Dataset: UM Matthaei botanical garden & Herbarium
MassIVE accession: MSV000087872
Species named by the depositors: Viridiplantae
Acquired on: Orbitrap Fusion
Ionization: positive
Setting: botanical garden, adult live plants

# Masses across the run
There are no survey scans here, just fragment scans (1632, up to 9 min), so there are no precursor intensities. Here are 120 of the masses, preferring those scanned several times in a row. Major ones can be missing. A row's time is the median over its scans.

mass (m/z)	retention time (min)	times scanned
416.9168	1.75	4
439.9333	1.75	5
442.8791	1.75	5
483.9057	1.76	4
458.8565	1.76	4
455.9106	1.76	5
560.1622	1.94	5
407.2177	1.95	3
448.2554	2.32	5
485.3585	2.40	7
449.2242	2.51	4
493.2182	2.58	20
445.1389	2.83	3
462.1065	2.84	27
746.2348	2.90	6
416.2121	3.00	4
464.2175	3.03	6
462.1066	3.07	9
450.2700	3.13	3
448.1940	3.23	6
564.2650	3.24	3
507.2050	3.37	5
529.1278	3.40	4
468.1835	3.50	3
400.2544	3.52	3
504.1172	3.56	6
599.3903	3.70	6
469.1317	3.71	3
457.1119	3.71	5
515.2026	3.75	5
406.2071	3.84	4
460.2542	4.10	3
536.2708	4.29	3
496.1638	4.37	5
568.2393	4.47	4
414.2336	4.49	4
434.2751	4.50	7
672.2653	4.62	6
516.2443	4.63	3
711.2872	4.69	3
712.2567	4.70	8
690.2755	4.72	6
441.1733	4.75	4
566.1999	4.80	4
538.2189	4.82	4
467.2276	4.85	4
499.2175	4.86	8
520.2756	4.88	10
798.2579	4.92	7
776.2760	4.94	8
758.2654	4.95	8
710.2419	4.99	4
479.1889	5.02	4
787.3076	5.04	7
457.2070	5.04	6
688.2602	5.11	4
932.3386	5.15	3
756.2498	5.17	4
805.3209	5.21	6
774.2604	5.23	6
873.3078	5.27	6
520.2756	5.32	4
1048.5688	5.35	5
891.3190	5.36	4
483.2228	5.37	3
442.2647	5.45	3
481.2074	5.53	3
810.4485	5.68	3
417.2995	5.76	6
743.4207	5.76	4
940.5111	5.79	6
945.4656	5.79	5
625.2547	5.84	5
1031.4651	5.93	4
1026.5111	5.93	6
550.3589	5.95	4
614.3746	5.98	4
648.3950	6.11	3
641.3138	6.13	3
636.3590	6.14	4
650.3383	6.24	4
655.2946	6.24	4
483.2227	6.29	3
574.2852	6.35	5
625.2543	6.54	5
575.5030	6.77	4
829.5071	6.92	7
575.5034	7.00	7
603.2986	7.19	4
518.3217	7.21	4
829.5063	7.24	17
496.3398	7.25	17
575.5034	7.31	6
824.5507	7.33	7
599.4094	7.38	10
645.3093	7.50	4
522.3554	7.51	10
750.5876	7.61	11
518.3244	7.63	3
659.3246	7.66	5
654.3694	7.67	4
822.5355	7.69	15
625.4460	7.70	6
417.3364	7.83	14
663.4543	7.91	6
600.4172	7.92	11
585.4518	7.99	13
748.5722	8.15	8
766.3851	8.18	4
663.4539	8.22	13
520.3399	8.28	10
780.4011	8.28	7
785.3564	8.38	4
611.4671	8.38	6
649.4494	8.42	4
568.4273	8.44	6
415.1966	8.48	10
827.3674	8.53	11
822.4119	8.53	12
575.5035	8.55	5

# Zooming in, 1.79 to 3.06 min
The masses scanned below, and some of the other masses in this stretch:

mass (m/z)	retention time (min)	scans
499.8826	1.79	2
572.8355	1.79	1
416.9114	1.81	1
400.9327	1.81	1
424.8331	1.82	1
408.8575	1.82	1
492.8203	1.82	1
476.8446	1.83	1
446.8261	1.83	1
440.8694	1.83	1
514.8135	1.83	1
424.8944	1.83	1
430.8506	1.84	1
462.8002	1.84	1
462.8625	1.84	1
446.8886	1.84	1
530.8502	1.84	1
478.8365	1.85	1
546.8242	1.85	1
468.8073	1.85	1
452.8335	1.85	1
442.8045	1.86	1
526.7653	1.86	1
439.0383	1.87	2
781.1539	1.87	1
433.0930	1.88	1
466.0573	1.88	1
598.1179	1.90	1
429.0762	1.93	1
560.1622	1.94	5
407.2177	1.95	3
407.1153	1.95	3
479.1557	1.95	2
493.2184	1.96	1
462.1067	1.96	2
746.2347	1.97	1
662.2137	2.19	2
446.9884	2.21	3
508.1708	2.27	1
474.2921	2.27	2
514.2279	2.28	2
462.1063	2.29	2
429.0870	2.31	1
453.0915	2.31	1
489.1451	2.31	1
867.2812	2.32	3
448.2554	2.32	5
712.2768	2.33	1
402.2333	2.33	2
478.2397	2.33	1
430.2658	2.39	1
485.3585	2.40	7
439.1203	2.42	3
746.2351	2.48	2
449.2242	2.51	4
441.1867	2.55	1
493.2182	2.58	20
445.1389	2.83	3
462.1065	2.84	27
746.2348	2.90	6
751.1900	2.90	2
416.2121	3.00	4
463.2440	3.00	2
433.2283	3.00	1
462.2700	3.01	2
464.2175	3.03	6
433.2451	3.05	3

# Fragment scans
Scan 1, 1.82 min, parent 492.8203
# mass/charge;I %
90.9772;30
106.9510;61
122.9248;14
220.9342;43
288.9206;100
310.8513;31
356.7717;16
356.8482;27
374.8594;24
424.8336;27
Reads as inorganic or metal-containing ion. Estimated probability 0.80.

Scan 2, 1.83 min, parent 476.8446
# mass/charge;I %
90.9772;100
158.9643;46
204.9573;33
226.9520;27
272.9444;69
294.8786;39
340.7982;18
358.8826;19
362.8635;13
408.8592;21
Reads as inorganic or metal-containing ion. Estimated probability 0.80.

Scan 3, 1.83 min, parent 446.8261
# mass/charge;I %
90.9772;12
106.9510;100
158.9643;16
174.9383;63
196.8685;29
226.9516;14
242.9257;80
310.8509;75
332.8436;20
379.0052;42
Reads as inorganic or metal-containing ion. Estimated probability 0.80.

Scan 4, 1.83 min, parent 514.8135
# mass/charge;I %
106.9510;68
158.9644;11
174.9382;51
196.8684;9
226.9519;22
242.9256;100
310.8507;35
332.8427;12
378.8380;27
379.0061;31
Reads as inorganic or metal-containing ion. Estimated probability 0.65.

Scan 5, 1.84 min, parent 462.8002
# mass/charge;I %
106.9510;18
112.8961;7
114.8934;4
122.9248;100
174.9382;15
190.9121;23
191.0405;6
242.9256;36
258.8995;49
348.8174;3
Reads as inorganic or metal-containing ion. Estimated probability 0.65.

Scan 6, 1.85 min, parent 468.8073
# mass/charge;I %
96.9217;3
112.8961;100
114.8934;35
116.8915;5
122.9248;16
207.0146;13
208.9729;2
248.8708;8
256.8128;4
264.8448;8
Reads as inorganic or metal-containing ion. Estimated probability 0.80.

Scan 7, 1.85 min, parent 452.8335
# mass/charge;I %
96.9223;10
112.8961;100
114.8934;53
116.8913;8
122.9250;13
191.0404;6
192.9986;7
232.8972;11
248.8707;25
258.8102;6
Reads as inorganic or metal-containing ion. Estimated probability 0.80.

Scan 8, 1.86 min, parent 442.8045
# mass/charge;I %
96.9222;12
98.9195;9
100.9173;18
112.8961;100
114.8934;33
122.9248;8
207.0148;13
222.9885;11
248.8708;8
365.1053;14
Reads as inorganic or metal-containing ion. Estimated probability 0.80.

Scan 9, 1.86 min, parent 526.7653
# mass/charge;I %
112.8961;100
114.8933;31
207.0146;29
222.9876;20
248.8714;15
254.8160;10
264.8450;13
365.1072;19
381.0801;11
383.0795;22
Reads as inorganic or metal-containing ion. Estimated probability 0.65.

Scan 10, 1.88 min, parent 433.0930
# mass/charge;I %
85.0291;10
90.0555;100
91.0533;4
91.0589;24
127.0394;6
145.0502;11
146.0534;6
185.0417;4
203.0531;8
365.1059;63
By mass alone: 145.0502 C6H9O4+, 127.0394 C6H7O3+, 90.0555 C3H8NO2+. Formula: undetermined. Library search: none.

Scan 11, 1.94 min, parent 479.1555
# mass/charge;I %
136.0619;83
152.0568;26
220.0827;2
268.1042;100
Likely formula C22H24N4O7 ([M+Na]+, ion C22H24N4NaO7+). Another ion of the same compound would help confirm this. Estimated probability 0.72.

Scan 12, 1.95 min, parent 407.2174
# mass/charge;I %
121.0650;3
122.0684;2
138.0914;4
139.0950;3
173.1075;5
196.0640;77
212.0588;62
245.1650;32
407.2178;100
Neutral losses: C6H10O5 to 245.1650. Ranked ion formulas (unconfirmed): C21H31N2O6+ 0.63. If C21H31N2O6+: assigned product ions: 245.1650 C15H21N2O+, 173.1075 C11H13N2+, 138.0914 C8H12NO+. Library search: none.

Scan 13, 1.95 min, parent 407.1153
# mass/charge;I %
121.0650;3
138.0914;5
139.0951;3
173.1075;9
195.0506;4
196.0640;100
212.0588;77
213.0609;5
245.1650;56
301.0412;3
Best ion formula, uncertain: C14H24NaO12+. This scan alone may not settle the call. Much of the strong signal is not assigned to this ion.

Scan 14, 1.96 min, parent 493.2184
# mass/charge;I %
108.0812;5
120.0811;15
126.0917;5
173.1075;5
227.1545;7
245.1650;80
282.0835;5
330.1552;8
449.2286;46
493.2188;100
Best ion formula, uncertain: C24H33N2O9+. Another ion of the same compound would help confirm this. Estimated probability 0.56.
Annotated peaks: m/z 108.0812 C7H10N+; m/z 120.0811 C8H10N+; m/z 126.0917 C7H12NO+; m/z 173.1075 C11H13N2+; m/z 227.1545 C15H19N2+; m/z 245.1650 C15H21N2O+; m/z 330.1552 C15H24NO7+; m/z 449.2286 C23H33N2O7+ (loss of CO2); m/z 493.2188 C24H33N2O9+ (precursor)

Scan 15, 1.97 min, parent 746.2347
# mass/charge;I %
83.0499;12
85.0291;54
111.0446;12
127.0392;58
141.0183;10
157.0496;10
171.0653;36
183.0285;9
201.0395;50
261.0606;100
Likely formula C28H40O22 ([M+NH4]+, ion C28H44NO22+). Estimated probability 0.84.
Annotated peaks: m/z 83.0499 C5H7O+; m/z 85.0291 C4H5O2+; m/z 111.0446 C6H7O2+; m/z 127.0392 C6H7O3+; m/z 141.0183 C6H5O4+; m/z 157.0496 C7H9O4+; m/z 171.0653 C8H11O4+; m/z 183.0285 C8H7O5+; m/z 201.0395 C8H9O6+; m/z 261.0606 C10H13O8+

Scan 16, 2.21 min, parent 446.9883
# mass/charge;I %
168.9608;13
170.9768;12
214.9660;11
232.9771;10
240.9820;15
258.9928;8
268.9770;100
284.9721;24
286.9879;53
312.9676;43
Reads as inorganic or metal-containing ion. Estimated probability 0.80.

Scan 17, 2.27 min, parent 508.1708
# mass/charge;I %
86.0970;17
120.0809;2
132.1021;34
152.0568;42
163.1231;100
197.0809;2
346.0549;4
By mass alone: 163.1231 C10H15N2+, 132.1021 C6H14NO2+, 86.0970 C5H12N+. Formula: undetermined. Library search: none.

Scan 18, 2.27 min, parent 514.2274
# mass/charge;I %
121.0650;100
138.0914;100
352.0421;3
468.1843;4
Best ion formula, uncertain: C24H36NO11+. This scan alone may not settle the call. Estimated probability 0.68.
Annotated peaks: m/z 121.0650 C8H9O+; m/z 138.0914 C8H12NO+

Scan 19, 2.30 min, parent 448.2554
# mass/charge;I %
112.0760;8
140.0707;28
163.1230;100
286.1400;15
By mass alone: 163.1230 C10H15N2+, 140.0707 C7H10NO2+, 112.0760 C6H10NO+. Ranked ion formulas (unconfirmed): C22H34N5O5+ 0.34. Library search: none.

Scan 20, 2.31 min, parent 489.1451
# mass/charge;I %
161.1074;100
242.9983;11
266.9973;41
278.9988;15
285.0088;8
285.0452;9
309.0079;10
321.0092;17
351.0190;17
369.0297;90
By mass alone: 161.1074 C10H13N2+. Formula: undetermined. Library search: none.

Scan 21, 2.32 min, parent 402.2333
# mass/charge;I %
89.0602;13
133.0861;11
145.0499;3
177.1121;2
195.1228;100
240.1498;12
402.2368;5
Ranked ion formulas (unconfirmed): C16H36NO10+ 0.68. Top candidate: [M+NH4]+ of C16H32O10. If C16H36NO10+: peaks explained: 195.1228 C8H19O5+, 133.0861 C6H13O3+, 89.0602 C4H9O2+. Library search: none.

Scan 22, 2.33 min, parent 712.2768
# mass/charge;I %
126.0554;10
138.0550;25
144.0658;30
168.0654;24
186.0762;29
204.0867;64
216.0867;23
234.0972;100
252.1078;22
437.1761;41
By mass alone: 168.0654 C8H10NO3+, 144.0658 C6H10NO3+, 138.0550 C7H8NO2+, 126.0554 C6H8NO2+. Ranked ion formulas (unconfirmed): C28H46N3O18+ 0.20; C40H42NO11+ 0.12. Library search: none.

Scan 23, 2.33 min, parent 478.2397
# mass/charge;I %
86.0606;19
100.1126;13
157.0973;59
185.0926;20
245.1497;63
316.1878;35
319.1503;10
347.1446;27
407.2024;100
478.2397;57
Likely formula C20H35N3O10 ([M+H]+, ion C20H36N3O10+). Estimated probability 0.99. Likely class: Carboxylic acids and derivatives.
Annotated peaks: m/z 86.0606 C4H8NO+; m/z 100.1126 C6H14N+; m/z 157.0973 C7H13N2O2+; m/z 185.0926 C8H13N2O3+; m/z 245.1497 C11H21N2O4+; m/z 316.1878 C14H26N3O5+; m/z 319.1503 C13H23N2O7+; m/z 347.1446 C14H23N2O8+; m/z 407.2024 C17H31N2O9+ (loss of C3H5NO); m/z 478.2397 C20H36N3O10+ (precursor)

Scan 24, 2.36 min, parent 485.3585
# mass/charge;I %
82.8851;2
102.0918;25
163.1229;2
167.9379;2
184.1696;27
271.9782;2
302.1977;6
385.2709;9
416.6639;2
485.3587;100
Likely formula C26H48N2O6 ([M+H]+, ion C26H49N2O6+). Estimated probability 0.97. Likely class: Piperidines.
Possible structures for C26H48N2O6 [M+H]+ (probability): CC1(C)CC(OC(=O)CCC(=O)OC2CC(C)(C)N(CCO)C(C)(C)C2)CC(C)(C)N1CCO 0.49; CCON1C(C)(C)CC(OC(=O)CCC(=O)OC2CC(C)(C)N(OCC)C(C)(C)C2)CC1(C)C 0.05; not listed 0.46
Annotated peaks: m/z 102.0918 C5H12NO+; m/z 163.1229 C10H15N2+; m/z 184.1696 C11H22NO+; m/z 385.2709 C20H37N2O5+; m/z 485.3587 C26H49N2O6+ (precursor)

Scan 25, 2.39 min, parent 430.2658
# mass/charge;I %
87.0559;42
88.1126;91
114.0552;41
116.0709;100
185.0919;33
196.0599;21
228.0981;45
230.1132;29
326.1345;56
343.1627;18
By mass alone: 116.0709 C5H10NO2+, 114.0552 C5H8NO2+, 88.1126 C5H14N+, 87.0559 C3H7N2O+. Ranked ion formulas (unconfirmed): C19H36N5O6+ 0.35. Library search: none.

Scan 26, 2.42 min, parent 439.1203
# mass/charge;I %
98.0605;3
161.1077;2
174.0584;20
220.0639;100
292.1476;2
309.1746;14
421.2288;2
Possibly a dimer of the ion at 220.0639. Ranked ion formulas (unconfirmed): C16H27N2O8S2+ 0.22. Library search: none.

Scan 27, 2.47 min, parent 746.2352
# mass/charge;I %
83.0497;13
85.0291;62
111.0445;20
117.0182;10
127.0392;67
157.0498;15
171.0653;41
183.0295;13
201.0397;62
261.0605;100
Likely formula C28H40O22 ([M+NH4]+, ion C28H44NO22+). Estimated probability 0.84.
Annotated peaks: m/z 83.0497 C5H7O+; m/z 85.0291 C4H5O2+; m/z 111.0445 C6H7O2+; m/z 117.0182 C4H5O4+; m/z 127.0392 C6H7O3+; m/z 157.0498 C7H9O4+; m/z 171.0653 C8H11O4+; m/z 183.0295 C8H7O5+; m/z 201.0397 C8H9O6+; m/z 261.0605 C10H13O8+

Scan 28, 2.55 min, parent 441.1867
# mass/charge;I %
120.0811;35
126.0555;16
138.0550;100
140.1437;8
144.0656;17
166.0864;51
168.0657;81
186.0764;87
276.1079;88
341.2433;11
Likely formula C20H28N2O9 ([M+H]+, ion C20H29N2O9+). Estimated probability 0.99.
Annotated peaks: m/z 120.0811 C8H10N+; m/z 126.0555 C6H8NO2+; m/z 138.0550 C7H8NO2+; m/z 140.1437 C9H18N+; m/z 144.0656 C6H10NO3+; m/z 166.0864 C9H12NO2+; m/z 168.0657 C8H10NO3+; m/z 186.0764 C8H12NO4+; m/z 276.1079 C11H18NO7+

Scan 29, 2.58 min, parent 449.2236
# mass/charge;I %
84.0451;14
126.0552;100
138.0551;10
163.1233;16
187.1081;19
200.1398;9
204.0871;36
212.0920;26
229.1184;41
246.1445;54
Ion formula C18H33N4O9+; adduct and structure open. Estimated probability 0.99.
Annotated peaks: m/z 84.0451 C4H6NO+; m/z 126.0552 C6H8NO2+; m/z 138.0551 C7H8NO2+; m/z 163.1233 C10H15N2+; m/z 187.1081 C8H15N2O3+; m/z 200.1398 C9H18N3O2+; m/z 204.0871 C8H14NO5+; m/z 212.0920 C10H14NO4+; m/z 229.1184 C10H17N2O4+; m/z 246.1445 C10H20N3O4+

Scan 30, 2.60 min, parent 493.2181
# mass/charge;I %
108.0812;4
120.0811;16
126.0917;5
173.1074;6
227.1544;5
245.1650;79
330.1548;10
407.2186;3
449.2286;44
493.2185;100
Neutral losses: CO2 to 449.2286. Ranked ion formulas (unconfirmed): C24H33N2O9+ 0.60. If C24H33N2O9+: fragment formulas: 449.2286 C23H33N2O7+, 407.2186 C21H31N2O6+, 330.1548 C15H24NO7+, 245.1650 C15H21N2O+, 227.1544 C15H19N2+, 173.1074 C11H13N2+, 126.0917 C7H12NO+, 120.0811 C8H10N+, 108.0812 C7H10N+. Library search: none.

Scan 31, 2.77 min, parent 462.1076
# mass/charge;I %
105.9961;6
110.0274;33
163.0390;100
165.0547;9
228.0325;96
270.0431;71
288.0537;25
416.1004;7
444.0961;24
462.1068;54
Likely formula C18H23NO11S ([M+H]+, ion C18H24NO11S+). Estimated probability 0.94.
Annotated peaks: m/z 105.9961 C2H4NO2S+; m/z 110.0274 C2H8NO2S+; m/z 163.0390 C9H7O3+; m/z 165.0547 C9H9O3+; m/z 228.0325 C9H10NO4S+; m/z 270.0431 C11H12NO5S+; m/z 288.0537 C11H14NO6S+; m/z 416.1004 C17H22NO9S+ (loss of CH2O2); m/z 444.0961 C18H22NO10S+ (loss of H2O); m/z 462.1068 C18H24NO11S+ (precursor)

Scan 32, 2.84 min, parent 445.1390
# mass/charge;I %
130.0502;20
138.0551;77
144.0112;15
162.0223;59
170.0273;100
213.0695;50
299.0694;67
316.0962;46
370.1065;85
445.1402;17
Likely formula C17H24N4O8S ([M+H]+, ion C17H25N4O8S+). Estimated probability 0.97. Likely class: Carboxylic acids and derivatives.
Possible structures for C17H24N4O8S [M+H]+ (probability): NC(CCC(=O)NC(CSCCCN1C(=O)C=CC1=O)C(=O)NCC(=O)O)C(=O)O (in silico) 0.15; CC1=CC(=O)N(CCSCC(NC(=O)CCC(N)C(=O)O)C(=O)NCC(=O)O)C1=O (in silico) 0.03; not listed 0.82
Annotated peaks: m/z 130.0502 C5H8NO3+; m/z 138.0551 C7H8NO2+; m/z 144.0112 C5H6NO2S+; m/z 162.0223 C5H8NO3S+; m/z 170.0273 C7H8NO2S+; m/z 299.0694 C12H15N2O5S+; m/z 316.0962 C12H18N3O5S+; m/z 370.1065 C15H20N3O6S+ (loss of C2H5NO2); m/z 445.1402 C17H25N4O8S+ (precursor)

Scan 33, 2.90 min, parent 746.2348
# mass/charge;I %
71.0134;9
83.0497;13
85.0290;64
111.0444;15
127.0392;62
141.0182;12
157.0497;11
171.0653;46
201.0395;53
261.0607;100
Likely formula C28H40O22 ([M+NH4]+, ion C28H44NO22+). Estimated probability 0.84.
Annotated peaks: m/z 71.0134 C3H3O2+; m/z 83.0497 C5H7O+; m/z 85.0290 C4H5O2+; m/z 111.0444 C6H7O2+; m/z 127.0392 C6H7O3+; m/z 141.0182 C6H5O4+; m/z 157.0497 C7H9O4+; m/z 171.0653 C8H11O4+; m/z 201.0395 C8H9O6+; m/z 261.0607 C10H13O8+

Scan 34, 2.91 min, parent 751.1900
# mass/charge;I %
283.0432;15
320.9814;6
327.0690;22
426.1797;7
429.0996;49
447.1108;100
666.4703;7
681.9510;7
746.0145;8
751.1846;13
Comes out with scan 33, and the two masses fit one molecule, C28H40O22, as [M+NH4]+ there and [M+Na]+ here. That would make the ion C28H40NaO22+.
Annotated peaks: m/z 283.0432 C10H12NaO8+; m/z 327.0690 C12H16NaO9+; m/z 447.1108 C16H24NaO13+; m/z 751.1846 C28H40NaO22+ (precursor)

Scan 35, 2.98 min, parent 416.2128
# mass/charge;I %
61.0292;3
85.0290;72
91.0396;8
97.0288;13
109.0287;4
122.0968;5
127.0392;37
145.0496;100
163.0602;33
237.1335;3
[M+NH4]+ of C16H30O11; a weak lead is CCCCOC1OC(CO)C(OC2OC(CO)C(O)C(O)C2O)C(O)C1O or something close to it. Estimated probability 0.52.
Possible structures for C16H30O11 [M+NH4]+ (probability): CCCCOC1OC(CO)C(OC2OC(CO)C(O)C(O)C2O)C(O)C1O 0.34; not listed 0.66
Annotated peaks: m/z 85.0290 C4H5O2+; m/z 91.0396 C3H7O3+; m/z 97.0288 C5H5O2+; m/z 109.0287 C6H5O2+; m/z 127.0392 C6H7O3+; m/z 145.0496 C6H9O4+; m/z 163.0602 C6H11O5+

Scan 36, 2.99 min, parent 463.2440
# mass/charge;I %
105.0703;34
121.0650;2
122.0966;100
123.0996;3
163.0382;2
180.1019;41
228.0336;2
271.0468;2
By mass alone: 122.0966 C8H12N+, 105.0703 C8H9+. Formula: undetermined. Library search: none.

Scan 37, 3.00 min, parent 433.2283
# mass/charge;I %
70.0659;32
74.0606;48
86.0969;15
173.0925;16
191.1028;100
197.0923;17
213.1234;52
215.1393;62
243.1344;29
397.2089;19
Likely formula C18H32N4O8 ([M+H]+, ion C18H33N4O8+). Estimated probability 0.92.
Annotated peaks: m/z 70.0659 C4H8N+; m/z 74.0606 C3H8NO+; m/z 86.0969 C5H12N+; m/z 173.0925 C7H13N2O3+; m/z 191.1028 C7H15N2O4+; m/z 197.0923 C9H13N2O3+; m/z 213.1234 C10H17N2O3+; m/z 215.1393 C10H19N2O3+; m/z 243.1344 C11H19N2O4+; m/z 397.2089 C18H29N4O6+ (loss of 2 H2O)

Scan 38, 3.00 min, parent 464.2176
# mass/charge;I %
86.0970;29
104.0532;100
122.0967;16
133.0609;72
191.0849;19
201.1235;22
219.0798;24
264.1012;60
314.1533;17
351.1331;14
Likely formula C18H33N5O7S ([M+H]+, ion C18H34N5O7S+). Estimated probability 0.99. Likely class: Polypeptides.
Possible structures for C18H33N5O7S [M+H]+ (probability): CCC(C)C(N)C(=O)NC(CO)C(=O)NC(CCSC)C(=O)NC(CC(N)=O)C(=O)O (in silico) 0.13; not listed 0.87
Annotated peaks: m/z 86.0970 C5H12N+; m/z 104.0532 C4H10NS+; m/z 122.0967 C8H12N+; m/z 133.0609 C4H9N2O3+; m/z 201.1235 C9H17N2O3+; m/z 264.1012 C9H18N3O4S+; m/z 314.1533 C14H24N3O3S+; m/z 351.1331 C12H23N4O6S+

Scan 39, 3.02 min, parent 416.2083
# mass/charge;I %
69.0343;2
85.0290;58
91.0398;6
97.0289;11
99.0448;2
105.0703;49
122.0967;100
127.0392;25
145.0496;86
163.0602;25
By mass alone: 163.0602 C6H11O5+, 145.0496 C6H9O4+, 127.0392 C6H7O3+, 122.0967 C8H12N+, 105.0703 C8H9+, 97.0289 C5H5O2+, 85.0290 C4H5O2+. Formula: undetermined. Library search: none.

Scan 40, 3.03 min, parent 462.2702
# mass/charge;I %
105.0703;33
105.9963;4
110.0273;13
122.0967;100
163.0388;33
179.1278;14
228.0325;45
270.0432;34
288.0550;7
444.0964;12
By mass alone: 122.0967 C8H12N+, 105.0703 C8H9+. Formula: undetermined. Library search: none.

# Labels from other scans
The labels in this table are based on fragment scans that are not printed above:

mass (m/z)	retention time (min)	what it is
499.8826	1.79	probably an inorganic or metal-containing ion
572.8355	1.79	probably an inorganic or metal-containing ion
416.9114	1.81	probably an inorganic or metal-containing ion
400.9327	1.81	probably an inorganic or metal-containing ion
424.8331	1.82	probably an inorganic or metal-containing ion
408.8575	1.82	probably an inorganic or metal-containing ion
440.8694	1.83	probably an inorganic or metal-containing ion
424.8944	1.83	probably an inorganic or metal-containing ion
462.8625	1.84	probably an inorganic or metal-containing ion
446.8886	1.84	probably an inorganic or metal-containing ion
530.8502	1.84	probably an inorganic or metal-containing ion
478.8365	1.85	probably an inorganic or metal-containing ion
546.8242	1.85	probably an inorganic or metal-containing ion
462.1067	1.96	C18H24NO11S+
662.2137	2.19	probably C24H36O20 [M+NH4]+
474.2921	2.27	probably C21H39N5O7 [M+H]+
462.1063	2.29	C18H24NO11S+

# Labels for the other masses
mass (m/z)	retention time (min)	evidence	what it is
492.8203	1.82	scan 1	probably an inorganic or metal-containing ion
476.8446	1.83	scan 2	probably an inorganic or metal-containing ion
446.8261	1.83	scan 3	probably an inorganic or metal-containing ion
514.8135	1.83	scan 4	probably an inorganic or metal-containing ion
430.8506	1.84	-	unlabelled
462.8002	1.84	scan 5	probably an inorganic or metal-containing ion
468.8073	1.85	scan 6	probably an inorganic or metal-containing ion
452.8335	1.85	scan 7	probably an inorganic or metal-containing ion
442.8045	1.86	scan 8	probably an inorganic or metal-containing ion
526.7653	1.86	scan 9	probably an inorganic or metal-containing ion
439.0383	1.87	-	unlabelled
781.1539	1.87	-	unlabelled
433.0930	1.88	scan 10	unlabelled
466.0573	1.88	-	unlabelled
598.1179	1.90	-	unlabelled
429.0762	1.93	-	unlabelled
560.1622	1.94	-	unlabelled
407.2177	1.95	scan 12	unlabelled
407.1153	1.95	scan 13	tentatively C14H24NaO12+ (the spectrum may be mixed)
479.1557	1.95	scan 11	probably C22H24N4O7 [M+Na]+
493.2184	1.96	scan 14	tentatively C24H33N2O9+
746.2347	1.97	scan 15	probably C28H40O22 [M+NH4]+
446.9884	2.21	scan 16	probably an inorganic or metal-containing ion
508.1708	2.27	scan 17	unlabelled
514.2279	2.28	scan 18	tentatively C24H36NO11+
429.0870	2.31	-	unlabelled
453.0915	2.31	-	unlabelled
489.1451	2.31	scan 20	unlabelled
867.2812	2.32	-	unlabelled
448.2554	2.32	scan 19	unlabelled
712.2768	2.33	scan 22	unlabelled
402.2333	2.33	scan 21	unlabelled
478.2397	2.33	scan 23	probably C20H35N3O10 [M+H]+
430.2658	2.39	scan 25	unlabelled
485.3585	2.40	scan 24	probably C26H48N2O6 [M+H]+
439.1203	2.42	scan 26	unlabelled
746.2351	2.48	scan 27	probably C28H40O22 [M+NH4]+
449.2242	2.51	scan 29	C18H33N4O9+
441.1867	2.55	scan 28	probably C20H28N2O9 [M+H]+
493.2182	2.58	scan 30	unlabelled
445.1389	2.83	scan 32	probably C17H24N4O8S [M+H]+
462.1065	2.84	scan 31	probably C18H23NO11S [M+H]+
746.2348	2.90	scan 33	probably C28H40O22 [M+NH4]+
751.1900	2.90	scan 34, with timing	probably [M+Na]+ of the molecule that gives 746.2348 (C28H40O22)
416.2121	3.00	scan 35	tentatively CCCCOC1OC(CO)C(OC2OC(CO)C(O)C(O)C2O)C(O)C1O or an isomer, C16H30O11 [M+NH4]+
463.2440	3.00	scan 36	unlabelled
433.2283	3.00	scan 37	probably C18H32N4O8 [M+H]+
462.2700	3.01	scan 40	unlabelled
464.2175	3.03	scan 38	probably C18H33N5O7S [M+H]+
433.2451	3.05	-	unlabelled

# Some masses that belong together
- At 2.90 min, 2 masses probably come from one molecule, C28H40O22: 746.2348 [M+NH4]+ and 751.1900 [M+Na]+.